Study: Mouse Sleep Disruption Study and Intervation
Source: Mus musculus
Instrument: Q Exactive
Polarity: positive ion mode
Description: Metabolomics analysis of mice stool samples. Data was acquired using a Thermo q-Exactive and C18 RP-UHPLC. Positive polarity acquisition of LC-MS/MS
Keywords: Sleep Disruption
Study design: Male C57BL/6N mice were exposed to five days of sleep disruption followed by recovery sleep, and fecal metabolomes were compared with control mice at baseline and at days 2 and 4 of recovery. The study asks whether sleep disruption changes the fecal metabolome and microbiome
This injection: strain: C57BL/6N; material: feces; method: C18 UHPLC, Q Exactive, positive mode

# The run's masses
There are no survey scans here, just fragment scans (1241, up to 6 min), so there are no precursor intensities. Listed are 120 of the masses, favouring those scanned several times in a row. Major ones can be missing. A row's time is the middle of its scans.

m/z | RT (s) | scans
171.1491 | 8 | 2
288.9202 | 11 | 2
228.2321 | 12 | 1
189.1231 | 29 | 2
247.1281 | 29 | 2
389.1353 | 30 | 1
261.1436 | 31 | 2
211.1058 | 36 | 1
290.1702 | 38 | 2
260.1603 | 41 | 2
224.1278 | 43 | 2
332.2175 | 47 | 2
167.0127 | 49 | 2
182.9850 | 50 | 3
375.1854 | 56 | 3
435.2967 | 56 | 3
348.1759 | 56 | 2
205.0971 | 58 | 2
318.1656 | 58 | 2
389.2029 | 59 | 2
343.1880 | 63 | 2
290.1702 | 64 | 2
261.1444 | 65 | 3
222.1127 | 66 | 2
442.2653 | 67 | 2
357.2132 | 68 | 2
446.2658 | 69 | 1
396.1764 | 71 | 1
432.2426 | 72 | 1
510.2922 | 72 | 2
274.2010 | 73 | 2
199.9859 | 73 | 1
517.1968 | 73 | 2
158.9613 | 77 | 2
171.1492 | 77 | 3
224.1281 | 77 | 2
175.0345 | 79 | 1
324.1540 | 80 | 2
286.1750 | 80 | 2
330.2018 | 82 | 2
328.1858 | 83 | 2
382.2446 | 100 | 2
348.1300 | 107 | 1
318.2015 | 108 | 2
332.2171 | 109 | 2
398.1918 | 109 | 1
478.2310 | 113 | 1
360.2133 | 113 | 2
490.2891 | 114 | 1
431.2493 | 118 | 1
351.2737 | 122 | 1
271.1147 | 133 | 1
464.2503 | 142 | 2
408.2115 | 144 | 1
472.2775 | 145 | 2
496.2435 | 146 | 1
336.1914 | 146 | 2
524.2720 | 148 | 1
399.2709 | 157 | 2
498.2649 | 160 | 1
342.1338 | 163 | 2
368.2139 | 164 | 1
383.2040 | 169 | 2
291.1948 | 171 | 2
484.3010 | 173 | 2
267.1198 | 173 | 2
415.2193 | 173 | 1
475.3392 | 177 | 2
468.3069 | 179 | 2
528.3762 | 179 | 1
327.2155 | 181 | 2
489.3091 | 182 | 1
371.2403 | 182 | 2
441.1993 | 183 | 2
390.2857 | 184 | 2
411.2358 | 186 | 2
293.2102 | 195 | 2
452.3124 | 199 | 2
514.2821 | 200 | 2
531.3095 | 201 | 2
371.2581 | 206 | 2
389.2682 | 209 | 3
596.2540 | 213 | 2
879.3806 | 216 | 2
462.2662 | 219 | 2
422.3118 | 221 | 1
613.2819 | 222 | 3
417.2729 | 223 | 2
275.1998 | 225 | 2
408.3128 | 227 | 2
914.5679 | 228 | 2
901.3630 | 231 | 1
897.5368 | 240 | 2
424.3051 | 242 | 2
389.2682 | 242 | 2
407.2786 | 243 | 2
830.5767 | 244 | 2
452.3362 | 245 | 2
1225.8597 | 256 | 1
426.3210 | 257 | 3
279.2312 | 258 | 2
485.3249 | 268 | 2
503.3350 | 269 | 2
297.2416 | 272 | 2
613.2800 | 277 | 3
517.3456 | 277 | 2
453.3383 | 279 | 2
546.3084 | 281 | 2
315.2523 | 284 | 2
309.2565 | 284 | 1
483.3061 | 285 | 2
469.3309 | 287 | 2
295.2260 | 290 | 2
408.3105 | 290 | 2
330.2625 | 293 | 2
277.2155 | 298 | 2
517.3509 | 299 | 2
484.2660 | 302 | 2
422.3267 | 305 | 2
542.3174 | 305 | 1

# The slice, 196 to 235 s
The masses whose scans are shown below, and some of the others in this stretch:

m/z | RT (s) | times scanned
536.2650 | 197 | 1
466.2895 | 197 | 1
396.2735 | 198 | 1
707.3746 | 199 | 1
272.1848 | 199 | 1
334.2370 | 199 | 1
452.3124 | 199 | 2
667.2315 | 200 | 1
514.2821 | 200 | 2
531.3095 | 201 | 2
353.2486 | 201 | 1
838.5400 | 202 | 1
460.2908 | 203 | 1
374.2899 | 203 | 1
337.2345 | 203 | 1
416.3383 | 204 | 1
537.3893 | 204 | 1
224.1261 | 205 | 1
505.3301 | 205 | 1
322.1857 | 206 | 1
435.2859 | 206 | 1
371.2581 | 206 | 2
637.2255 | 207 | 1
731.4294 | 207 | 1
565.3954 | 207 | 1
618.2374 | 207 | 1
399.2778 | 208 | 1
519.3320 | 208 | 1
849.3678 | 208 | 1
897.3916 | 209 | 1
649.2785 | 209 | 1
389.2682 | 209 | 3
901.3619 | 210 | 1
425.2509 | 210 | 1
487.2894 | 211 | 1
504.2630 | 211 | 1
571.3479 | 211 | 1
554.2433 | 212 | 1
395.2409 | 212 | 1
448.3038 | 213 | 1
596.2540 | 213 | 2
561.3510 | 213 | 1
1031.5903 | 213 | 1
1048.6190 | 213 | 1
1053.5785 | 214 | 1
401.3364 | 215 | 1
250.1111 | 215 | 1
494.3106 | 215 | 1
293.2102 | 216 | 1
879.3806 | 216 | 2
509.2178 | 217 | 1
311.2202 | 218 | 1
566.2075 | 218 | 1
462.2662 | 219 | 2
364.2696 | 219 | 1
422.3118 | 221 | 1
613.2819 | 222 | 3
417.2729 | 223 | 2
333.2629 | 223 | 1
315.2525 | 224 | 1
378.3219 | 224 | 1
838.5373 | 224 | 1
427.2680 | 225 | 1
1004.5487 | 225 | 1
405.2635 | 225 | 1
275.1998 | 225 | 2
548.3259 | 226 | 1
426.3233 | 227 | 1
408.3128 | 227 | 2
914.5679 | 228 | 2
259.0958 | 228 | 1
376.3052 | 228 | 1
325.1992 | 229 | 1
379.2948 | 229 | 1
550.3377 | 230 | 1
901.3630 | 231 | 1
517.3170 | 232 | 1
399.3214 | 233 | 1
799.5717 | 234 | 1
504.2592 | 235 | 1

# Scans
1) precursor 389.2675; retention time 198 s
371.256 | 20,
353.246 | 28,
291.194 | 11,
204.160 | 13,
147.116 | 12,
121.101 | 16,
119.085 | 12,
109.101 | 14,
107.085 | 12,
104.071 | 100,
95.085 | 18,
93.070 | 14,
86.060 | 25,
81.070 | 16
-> Mass differences fit H2O to 371.256, 2 H2O to 353.246. Peaks explained: 371.256 C24H35O3+, 353.246 C24H33O2+, 121.101 C9H13+, 109.101 C8H13+, 95.085 C7H11+, 81.070 C6H9+. Composition C24H37O4+; not identified further. Likely class: Steroids and steroid derivatives.

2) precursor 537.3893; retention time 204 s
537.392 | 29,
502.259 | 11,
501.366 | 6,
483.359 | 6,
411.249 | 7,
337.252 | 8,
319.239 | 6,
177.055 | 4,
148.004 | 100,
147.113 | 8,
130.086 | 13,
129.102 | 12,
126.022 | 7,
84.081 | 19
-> Fragment formulas: 130.086 C6H12NO2+, 84.081 C5H10N+. [M+H]+ of C30H52N2O6; probably Lys-CA, CC(CCC(=O)NC(CCCCN)C(=O)O)C1CCC2C3C(O)CC4CC(O)CCC4(C)C3CC(O)C12C or a near isomer. Likely class: Steroids and steroid derivatives.
Ranked candidates for C30H52N2O6 [M+H]+:
- 0.30 Lys-CA, CC(CCC(=O)NC(CCCCN)C(=O)O)C1CCC2C3C(O)CC4CC(O)CCC4(C)C3CC(O)C12C
- 0.70 not listed

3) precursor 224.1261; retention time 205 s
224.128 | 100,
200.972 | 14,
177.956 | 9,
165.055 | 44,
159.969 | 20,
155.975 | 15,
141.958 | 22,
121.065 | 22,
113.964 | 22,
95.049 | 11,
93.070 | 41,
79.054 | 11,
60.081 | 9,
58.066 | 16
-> Small ions: 79.054 C6H7+, 60.081 C3H10N+, 58.066 C3H8N+. Formula: undetermined. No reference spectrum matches.

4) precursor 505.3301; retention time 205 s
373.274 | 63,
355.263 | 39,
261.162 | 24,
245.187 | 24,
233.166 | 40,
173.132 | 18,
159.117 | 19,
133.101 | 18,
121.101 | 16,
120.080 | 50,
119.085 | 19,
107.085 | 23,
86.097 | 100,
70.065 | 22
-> Small ions: 120.080 C8H10N+, 119.085 C9H11+, 107.085 C8H11+, 86.097 C5H12N+, 70.065 C4H8N+. Possible markers: 120.080 (phenylalanine immonium), 86.097 (leucine or isoleucine immonium), 70.065 (proline immonium). Formula candidates: C25H49N2O6S+, score 0.22. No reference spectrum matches.

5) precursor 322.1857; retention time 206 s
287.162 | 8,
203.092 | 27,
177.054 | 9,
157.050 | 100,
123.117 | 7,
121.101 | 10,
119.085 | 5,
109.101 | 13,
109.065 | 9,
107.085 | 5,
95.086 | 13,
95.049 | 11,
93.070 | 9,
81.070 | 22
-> Fragment formulas: 203.092 C9H15O5+, 157.050 C7H9O4+, 81.070 C6H9+. Likely formula C14H24O7 ([M+NH4]+, ion C14H28NO7+).

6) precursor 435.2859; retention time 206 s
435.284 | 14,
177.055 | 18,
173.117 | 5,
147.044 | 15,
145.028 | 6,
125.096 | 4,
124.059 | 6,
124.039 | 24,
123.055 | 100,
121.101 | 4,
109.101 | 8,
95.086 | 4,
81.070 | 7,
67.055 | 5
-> Best ion formula, uncertain: C24H39N2O5+. A better scan would help confirm this.

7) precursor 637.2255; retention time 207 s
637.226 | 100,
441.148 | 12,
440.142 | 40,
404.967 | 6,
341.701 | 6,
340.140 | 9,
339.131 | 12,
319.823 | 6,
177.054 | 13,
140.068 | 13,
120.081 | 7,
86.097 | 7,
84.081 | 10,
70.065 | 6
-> Small ions: 120.081 C8H10N+, 86.097 C5H12N+, 84.081 C5H10N+, 70.065 C4H8N+. Possible markers: 120.081 (phenylalanine immonium), 86.097 (leucine or isoleucine immonium), 84.081 (lysine or pipecolate immonium). Formula: undetermined. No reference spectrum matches.

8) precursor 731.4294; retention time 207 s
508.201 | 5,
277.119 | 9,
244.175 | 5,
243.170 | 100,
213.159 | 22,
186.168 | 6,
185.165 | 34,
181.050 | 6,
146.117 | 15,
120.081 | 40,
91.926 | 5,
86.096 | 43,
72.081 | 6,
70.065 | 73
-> Assigned ions: 243.170 C12H23N2O3+, 86.096 C5H12N+, 70.065 C4H8N+. Likely formula C37H58N6O9 ([M+H]+, ion C37H59N6O9+).

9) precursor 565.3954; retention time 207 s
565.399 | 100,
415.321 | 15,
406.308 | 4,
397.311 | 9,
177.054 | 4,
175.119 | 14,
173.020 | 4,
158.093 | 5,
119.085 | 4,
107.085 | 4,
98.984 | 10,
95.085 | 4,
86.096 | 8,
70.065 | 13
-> [M+H]+ of C30H52N4O6; a weak lead is Arg-CA, CC(CCC(=O)NC(CCCNC(=N)N)C(=O)O)C1CCC2C3C(O)CC4CC(O)CCC4(C)C3CC(O)C12C or something close to it. A better scan would help confirm this.

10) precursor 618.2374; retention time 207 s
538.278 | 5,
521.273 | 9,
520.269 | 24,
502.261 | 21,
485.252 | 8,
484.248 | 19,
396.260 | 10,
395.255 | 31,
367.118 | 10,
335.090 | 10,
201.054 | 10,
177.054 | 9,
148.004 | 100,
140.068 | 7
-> Assigned product ions: 520.269 C26H43NNaO6S+, 367.118 C16H24NaO6S+, 201.054 C12H9O3+, 177.054 C10H9O3+. [M+Na]+ of C26H45NO10S2; a weak lead is 3-Sulfocholyltaurine, CC(CCC(=O)NCCS(=O)(=O)O)C1CCC2C3C(O)CC4CC(OS(=O)(=O)O)CCC4(C)C3CC(O)C12C or something close to it. Likely class: Steroids and steroid derivatives.
Ranked candidates for C26H45NO10S2 [M+Na]+:
- 0.09 3-Sulfocholyltaurine, CC(CCC(=O)NCCS(=O)(=O)O)C1CCC2C3C(O)CC4CC(OS(=O)(=O)O)CCC4(C)C3CC(O)C12C
- 0.09 CC(CCC(=O)NCCS(=O)(=O)O)C1CCC2C3C(OS(=O)(=O)O)CC4CC(O)CCC4(C)C3CC(O)C12C
- 0.07 CC(CCC(=O)NCCS(=O)(=O)O)C1CCC2C3C(OS(=O)(=O)O)C(O)C4CC(O)CCC4(C)C3CCC12C
- 0.75 not listed

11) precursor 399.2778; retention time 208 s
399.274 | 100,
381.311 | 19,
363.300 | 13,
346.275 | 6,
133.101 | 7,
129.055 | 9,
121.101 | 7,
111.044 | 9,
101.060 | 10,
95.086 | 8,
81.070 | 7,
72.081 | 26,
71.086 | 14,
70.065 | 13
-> Best ion formula, uncertain: C18H40NO8+. What was isolated is the M+1 isotope of that ion.

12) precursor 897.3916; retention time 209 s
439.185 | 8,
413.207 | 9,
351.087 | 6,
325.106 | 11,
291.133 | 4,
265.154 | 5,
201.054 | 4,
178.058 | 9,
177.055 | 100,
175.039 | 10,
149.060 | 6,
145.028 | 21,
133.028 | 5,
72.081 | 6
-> Best ion formula, uncertain: C40H65O22+. Another ion of the same compound would help confirm this.

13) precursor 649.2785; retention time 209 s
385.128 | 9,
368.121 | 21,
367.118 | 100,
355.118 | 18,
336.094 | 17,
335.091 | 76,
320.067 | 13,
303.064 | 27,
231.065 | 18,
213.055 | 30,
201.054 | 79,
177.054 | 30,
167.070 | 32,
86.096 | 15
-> Assigned ions: 367.118 C21H19O6+, 335.091 C20H15O5+, 201.054 C12H9O3+. Likely formula C35H40N2O10 ([M+H]+, ion C35H41N2O10+).
Ranked candidates for C35H40N2O10 [M+H]+:
- 0.10 COc1cc(C=CC(=O)NCCCCNC(=O)C=Cc2cc(OC)c3c(c2)C(CO)C(c2cc(OC)c(O)c(OC)c2)O3)ccc1O (in silico)
- 0.90 not listed

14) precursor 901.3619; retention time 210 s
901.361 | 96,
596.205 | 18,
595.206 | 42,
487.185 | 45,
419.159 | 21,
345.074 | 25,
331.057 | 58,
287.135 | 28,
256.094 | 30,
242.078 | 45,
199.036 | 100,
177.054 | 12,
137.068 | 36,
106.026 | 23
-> Formula: undetermined. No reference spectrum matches.

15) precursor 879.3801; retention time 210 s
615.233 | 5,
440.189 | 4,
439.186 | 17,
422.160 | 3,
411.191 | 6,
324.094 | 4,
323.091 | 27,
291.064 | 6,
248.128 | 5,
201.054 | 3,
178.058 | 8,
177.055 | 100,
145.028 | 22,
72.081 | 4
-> Likely formula C48H54N4O12 ([M+H]+, ion C48H55N4O12+). A better scan would help confirm this.

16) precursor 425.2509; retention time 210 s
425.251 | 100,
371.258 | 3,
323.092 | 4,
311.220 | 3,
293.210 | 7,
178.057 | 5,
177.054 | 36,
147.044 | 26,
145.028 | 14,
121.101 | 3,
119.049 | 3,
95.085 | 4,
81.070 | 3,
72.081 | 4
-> Mass differences fit C5H8O4 to 293.210. Best ion formula, uncertain: C21H38NaO7+. Another ion of the same compound would help confirm this.

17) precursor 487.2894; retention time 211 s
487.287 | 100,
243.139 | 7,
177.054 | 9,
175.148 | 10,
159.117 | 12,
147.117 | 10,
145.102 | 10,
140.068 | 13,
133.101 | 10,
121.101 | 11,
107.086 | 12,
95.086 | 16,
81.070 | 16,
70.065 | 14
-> Small ions: 159.117 C12H15+, 107.086 C8H11+, 95.086 C7H11+, 81.070 C6H9+, 70.065 C4H8N+. Possible markers: 70.065 (proline immonium). Formula: undetermined. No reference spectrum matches.

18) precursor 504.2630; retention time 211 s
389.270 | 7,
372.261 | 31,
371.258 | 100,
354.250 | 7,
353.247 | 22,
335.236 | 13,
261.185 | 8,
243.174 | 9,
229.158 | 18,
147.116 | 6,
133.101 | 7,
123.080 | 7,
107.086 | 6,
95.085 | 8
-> Fragments: 261.185 C17H25O2+, 243.174 C17H23O+, 229.158 C16H21O+, 133.101 C10H13+, 123.080 C8H11O+, 95.085 C7H11+. Composition C24H42NO8S+; not identified further.

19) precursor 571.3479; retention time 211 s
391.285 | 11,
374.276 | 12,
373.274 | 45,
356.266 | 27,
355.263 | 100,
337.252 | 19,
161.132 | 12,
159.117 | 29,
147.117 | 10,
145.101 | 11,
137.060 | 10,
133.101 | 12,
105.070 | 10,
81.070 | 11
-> Mass differences fit C6H12O6 to 391.285. Assigned product ions: 373.274 C24H37O3+, 159.117 C12H15+. Likely formula C30H50O10 ([M+H]+, ion C30H51O10+). Much of the strong signal is not assigned to this ion.

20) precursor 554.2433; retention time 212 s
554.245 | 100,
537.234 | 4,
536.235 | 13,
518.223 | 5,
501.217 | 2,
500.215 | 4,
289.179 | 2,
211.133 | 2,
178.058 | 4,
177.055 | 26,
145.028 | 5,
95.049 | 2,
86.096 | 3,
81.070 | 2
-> Mass differences fit H2O to 536.235, 2 H2O to 518.223. Small ions: 86.096 C5H12N+, 81.070 C6H9+. Formula: undetermined. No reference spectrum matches.

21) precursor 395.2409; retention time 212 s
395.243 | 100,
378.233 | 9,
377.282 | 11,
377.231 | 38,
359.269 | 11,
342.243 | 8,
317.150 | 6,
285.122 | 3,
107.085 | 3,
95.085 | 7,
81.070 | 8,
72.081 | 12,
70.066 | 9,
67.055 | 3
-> Mass differences fit H2O to 377.231. Small ions: 95.085 C7H11+, 81.070 C6H9+, 72.081 C4H10N+, 70.066 C4H8N+, 67.055 C5H7+. Possible markers: 70.066 (proline immonium). Formula candidates: C21H32N4NaO2+, score 0.11. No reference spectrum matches.

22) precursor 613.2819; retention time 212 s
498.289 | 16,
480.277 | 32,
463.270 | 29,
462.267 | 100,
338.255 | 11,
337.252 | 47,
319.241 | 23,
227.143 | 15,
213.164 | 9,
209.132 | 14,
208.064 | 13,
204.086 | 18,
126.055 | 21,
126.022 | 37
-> Assigned product ions: 480.277 C22H42NO10+, 462.267 C22H40NO9+, 126.022 C2H8NO3S+. [M+NH4]+ of C26H45NO10S2; a weak lead is 3-Sulfocholyltaurine, CC(CCC(=O)NCCS(=O)(=O)O)C1CCC2C3C(O)CC4CC(OS(=O)(=O)O)CCC4(C)C3CC(O)C12C or something close to it. Likely class: Steroids and steroid derivatives.
Ranked candidates for C26H45NO10S2 [M+NH4]+:
- 0.23 3-Sulfocholyltaurine, CC(CCC(=O)NCCS(=O)(=O)O)C1CCC2C3C(O)CC4CC(OS(=O)(=O)O)CCC4(C)C3CC(O)C12C
- 0.14 CC(CCC(=O)NCCS(=O)(=O)O)C1CCC2C3C(OS(=O)(=O)O)CC4CC(O)CCC4(C)C3CC(O)C12C
- 0.03 CC(CCC(=O)NCCS(=O)(=O)O)C1CCC2C3C(O)CC4CC(O)CCC4(C)C3CC(OS(=O)(=O)O)C12C (in silico)
- 0.60 not listed

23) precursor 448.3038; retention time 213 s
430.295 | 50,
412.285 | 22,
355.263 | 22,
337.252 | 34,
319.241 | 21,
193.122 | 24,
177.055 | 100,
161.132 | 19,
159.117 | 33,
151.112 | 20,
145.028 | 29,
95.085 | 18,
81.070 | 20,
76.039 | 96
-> Peaks explained: 430.295 C26H40NO4+, 337.252 C24H33O+, 177.055 C10H9O3+, 76.039 C2H6NO2+. Composition C26H42NO5+; not identified further. Likely class: Steroids and steroid derivatives.

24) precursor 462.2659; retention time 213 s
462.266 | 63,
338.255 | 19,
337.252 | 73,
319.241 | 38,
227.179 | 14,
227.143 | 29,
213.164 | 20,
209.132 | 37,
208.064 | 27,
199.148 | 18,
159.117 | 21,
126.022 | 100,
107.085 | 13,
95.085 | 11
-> Assigned product ions: 337.252 C24H33O+, 319.241 C24H31+, 126.022 C2H8NO3S+. Best ion formula, uncertain: C26H40NO4S+. May be an in-source fragment.

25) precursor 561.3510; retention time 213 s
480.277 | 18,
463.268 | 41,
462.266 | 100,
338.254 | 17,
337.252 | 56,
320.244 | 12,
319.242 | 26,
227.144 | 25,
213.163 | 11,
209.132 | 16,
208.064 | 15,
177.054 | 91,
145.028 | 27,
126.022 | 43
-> Formula: undetermined. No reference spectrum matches.

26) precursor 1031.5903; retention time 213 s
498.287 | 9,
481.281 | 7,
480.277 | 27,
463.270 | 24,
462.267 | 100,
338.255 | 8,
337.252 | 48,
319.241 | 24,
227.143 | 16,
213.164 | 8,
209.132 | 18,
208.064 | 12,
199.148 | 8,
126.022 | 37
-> Fragment formulas: 462.267 C26H40NO4S+, 227.143 C16H19O+, 126.022 C2H8NO3S+. Composition C52H91N2O14S2+; not identified further.

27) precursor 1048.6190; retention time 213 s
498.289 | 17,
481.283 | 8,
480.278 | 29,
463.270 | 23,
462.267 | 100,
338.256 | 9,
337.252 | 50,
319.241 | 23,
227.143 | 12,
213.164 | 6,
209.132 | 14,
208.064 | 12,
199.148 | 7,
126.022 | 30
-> Composition C52H94N3O14S2+; not identified further. Another ion of the same compound would help confirm this.

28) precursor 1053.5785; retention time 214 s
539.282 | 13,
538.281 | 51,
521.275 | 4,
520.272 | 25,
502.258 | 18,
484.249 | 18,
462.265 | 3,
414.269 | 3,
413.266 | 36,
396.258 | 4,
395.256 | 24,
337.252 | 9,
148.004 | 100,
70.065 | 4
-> Composition C52H90N2NaO14S2+; not identified further. Likely class: Steroids and steroid derivatives.

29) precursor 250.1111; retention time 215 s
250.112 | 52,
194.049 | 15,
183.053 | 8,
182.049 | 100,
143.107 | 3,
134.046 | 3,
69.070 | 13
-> Mass differences fit C4H8 to 194.049, C5H8 to 182.049. Assigned ions: 194.049 C7H8N5S+, 182.049 C6H8N5S+, 69.070 C5H9+. [M+H]+ of C11H15N5S; best candidate, uncertain: N-(3-methylbut-2-enyl)-2-methylsulfanyl-7H-purin-6-amine, CSc1nc(NCC=C(C)C)c2[nH]cnc2n1.
Ranked candidates for C11H15N5S [M+H]+:
- 0.62 N-(3-methylbut-2-enyl)-2-methylsulfanyl-7H-purin-6-amine, CSc1nc(NCC=C(C)C)c2[nH]cnc2n1
- 0.38 not listed

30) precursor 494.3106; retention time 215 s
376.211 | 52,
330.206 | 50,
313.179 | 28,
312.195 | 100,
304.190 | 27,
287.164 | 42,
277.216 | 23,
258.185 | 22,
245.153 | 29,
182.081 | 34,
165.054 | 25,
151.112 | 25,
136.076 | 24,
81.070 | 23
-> Peaks explained: 376.211 C21H30NO5+, 330.206 C20H28NO3+, 287.164 C18H23O3+, 182.081 C9H12NO3+. Likely formula C27H43NO7 ([M+H]+, ion C27H44NO7+).

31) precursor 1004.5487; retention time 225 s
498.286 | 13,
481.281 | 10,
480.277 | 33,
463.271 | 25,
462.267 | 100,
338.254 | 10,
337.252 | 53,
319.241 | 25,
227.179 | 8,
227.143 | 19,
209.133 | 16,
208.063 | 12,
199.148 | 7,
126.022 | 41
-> Formula: undetermined. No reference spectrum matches.

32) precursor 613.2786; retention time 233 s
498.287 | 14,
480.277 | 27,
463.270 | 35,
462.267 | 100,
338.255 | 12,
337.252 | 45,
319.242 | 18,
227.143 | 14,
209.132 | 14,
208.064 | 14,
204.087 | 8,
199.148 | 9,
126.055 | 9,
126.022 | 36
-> Assigned product ions: 227.143 C16H19O+, 208.064 C7H14NO4S+, 199.148 C15H19+, 126.055 C6H8NO2+, 126.022 C2H8NO3S+. [M+NH4]+ of C26H45NO10S2; a weak lead is 3-Sulfocholyltaurine, CC(CCC(=O)NCCS(=O)(=O)O)C1CCC2C3C(O)CC4CC(OS(=O)(=O)O)CCC4(C)C3CC(O)C12C or something close to it. Likely class: Steroids and steroid derivatives.
Ranked candidates for C26H45NO10S2 [M+NH4]+:
- 0.24 3-Sulfocholyltaurine, CC(CCC(=O)NCCS(=O)(=O)O)C1CCC2C3C(O)CC4CC(OS(=O)(=O)O)CCC4(C)C3CC(O)C12C
- 0.14 CC(CCC(=O)NCCS(=O)(=O)O)C1CCC2C3C(OS(=O)(=O)O)CC4CC(O)CCC4(C)C3CC(O)C12C
- 0.03 CC(CCC(=O)NCCS(=O)(=O)O)C1CCC2C3C(O)CC4CC(O)CCC4(C)C3CC(OS(=O)(=O)O)C12C (in silico)
- 0.59 not listed

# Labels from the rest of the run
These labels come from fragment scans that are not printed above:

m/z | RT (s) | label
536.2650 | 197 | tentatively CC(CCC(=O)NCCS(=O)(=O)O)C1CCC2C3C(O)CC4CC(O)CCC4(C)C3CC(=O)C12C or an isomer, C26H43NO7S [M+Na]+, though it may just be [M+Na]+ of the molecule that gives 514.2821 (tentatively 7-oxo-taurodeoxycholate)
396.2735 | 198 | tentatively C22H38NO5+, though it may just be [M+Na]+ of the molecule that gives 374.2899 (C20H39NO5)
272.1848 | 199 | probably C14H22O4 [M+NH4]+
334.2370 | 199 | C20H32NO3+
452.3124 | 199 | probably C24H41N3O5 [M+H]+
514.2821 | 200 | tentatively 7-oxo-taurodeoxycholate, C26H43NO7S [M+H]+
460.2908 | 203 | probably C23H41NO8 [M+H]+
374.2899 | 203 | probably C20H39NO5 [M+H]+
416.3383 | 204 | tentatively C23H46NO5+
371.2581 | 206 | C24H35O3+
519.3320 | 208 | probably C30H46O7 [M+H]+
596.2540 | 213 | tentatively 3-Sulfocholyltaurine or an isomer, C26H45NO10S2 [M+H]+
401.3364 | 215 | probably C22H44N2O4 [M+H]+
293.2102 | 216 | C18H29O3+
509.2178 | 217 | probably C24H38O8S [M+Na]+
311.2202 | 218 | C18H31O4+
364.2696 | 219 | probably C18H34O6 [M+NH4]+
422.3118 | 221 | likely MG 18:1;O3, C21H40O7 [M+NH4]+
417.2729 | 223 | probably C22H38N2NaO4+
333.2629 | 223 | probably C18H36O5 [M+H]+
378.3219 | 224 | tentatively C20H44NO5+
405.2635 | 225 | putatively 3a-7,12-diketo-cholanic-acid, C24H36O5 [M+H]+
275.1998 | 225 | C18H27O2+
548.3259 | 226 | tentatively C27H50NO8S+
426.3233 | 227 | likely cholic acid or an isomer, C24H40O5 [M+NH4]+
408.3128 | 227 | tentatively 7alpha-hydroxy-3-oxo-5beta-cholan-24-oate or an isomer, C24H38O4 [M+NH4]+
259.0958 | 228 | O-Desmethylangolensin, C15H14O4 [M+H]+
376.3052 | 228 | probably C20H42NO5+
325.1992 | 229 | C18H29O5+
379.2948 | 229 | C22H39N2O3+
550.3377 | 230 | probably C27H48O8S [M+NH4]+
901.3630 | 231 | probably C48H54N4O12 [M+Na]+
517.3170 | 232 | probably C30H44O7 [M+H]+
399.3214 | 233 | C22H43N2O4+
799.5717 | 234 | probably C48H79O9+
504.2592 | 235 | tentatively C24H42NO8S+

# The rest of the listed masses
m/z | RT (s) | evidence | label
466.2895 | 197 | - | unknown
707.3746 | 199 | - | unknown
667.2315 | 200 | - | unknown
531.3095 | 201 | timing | probably [M+NH4]+ of the molecule that gives 514.2821 (tentatively 7-oxo-taurodeoxycholate)
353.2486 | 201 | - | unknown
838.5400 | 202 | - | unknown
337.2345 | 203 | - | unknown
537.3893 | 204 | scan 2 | likely Lys-CA or an isomer, C30H52N2O6 [M+H]+
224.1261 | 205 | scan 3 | unknown
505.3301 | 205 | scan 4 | unknown
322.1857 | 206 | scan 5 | probably C14H24O7 [M+NH4]+
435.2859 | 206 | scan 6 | tentatively C24H39N2O5+
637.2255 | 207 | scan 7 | unknown
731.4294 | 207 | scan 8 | probably C37H58N6O9 [M+H]+
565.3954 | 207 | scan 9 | tentatively Arg-CA or an isomer, C30H52N4O6 [M+H]+
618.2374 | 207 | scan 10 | tentatively 3-Sulfocholyltaurine or an isomer, C26H45NO10S2 [M+Na]+
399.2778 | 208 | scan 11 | perhaps an isotope peak of C18H40NO8+
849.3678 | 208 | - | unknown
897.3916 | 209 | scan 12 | tentatively C40H65O22+
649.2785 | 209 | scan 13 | probably C35H40N2O10 [M+H]+
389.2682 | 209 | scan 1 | C24H37O4+
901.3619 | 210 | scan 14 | unknown
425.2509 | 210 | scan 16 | tentatively C21H38NaO7+
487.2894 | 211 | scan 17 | unknown
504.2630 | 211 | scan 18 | probably C24H42NO8S+
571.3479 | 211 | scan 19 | probably C30H50O10 [M+H]+ (the spectrum may be mixed)
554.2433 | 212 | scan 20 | unknown
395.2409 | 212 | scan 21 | unknown
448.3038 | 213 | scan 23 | C26H42NO5+
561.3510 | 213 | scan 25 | unknown
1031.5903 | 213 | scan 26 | C52H91N2O14S2+
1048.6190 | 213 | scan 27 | probably C52H94N3O14S2+
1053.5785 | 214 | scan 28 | C52H90N2NaO14S2+
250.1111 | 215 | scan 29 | tentatively N-(3-methylbut-2-enyl)-2-methylsulfanyl-7H-purin-6-amine, C11H15N5S [M+H]+
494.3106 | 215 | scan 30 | probably C27H43NO7 [M+H]+
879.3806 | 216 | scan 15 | probably C48H54N4O12 [M+H]+
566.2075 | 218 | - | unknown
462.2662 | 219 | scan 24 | tentatively C26H40NO4S+
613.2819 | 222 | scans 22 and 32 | tentatively 3-Sulfocholyltaurine or an isomer, C26H45NO10S2 [M+NH4]+
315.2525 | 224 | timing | probably [M+H-H2O]+ of the molecule that gives 333.2629 (C18H36O5)
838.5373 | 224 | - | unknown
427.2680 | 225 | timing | probably [M+Na]+ of the molecule that gives 422.3118 (likely MG 18:1;O3)
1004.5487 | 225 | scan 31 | unknown
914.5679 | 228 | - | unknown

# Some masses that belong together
- At 200 s, 2 masses probably come from one molecule, tentatively 7-oxo-taurodeoxycholate (C26H43NO7S): 514.2821 [M+H]+ and 531.3095 [M+NH4]+.
- At 221 s, 2 masses probably come from one molecule, likely MG 18:1;O3 (C21H40O7): 422.3118 [M+NH4]+ and 427.2680 [M+Na]+.
- At 223 s, 2 masses probably come from one molecule, C18H36O5: 333.2629 [M+H]+ and 315.2525 [M+H-H2O]+.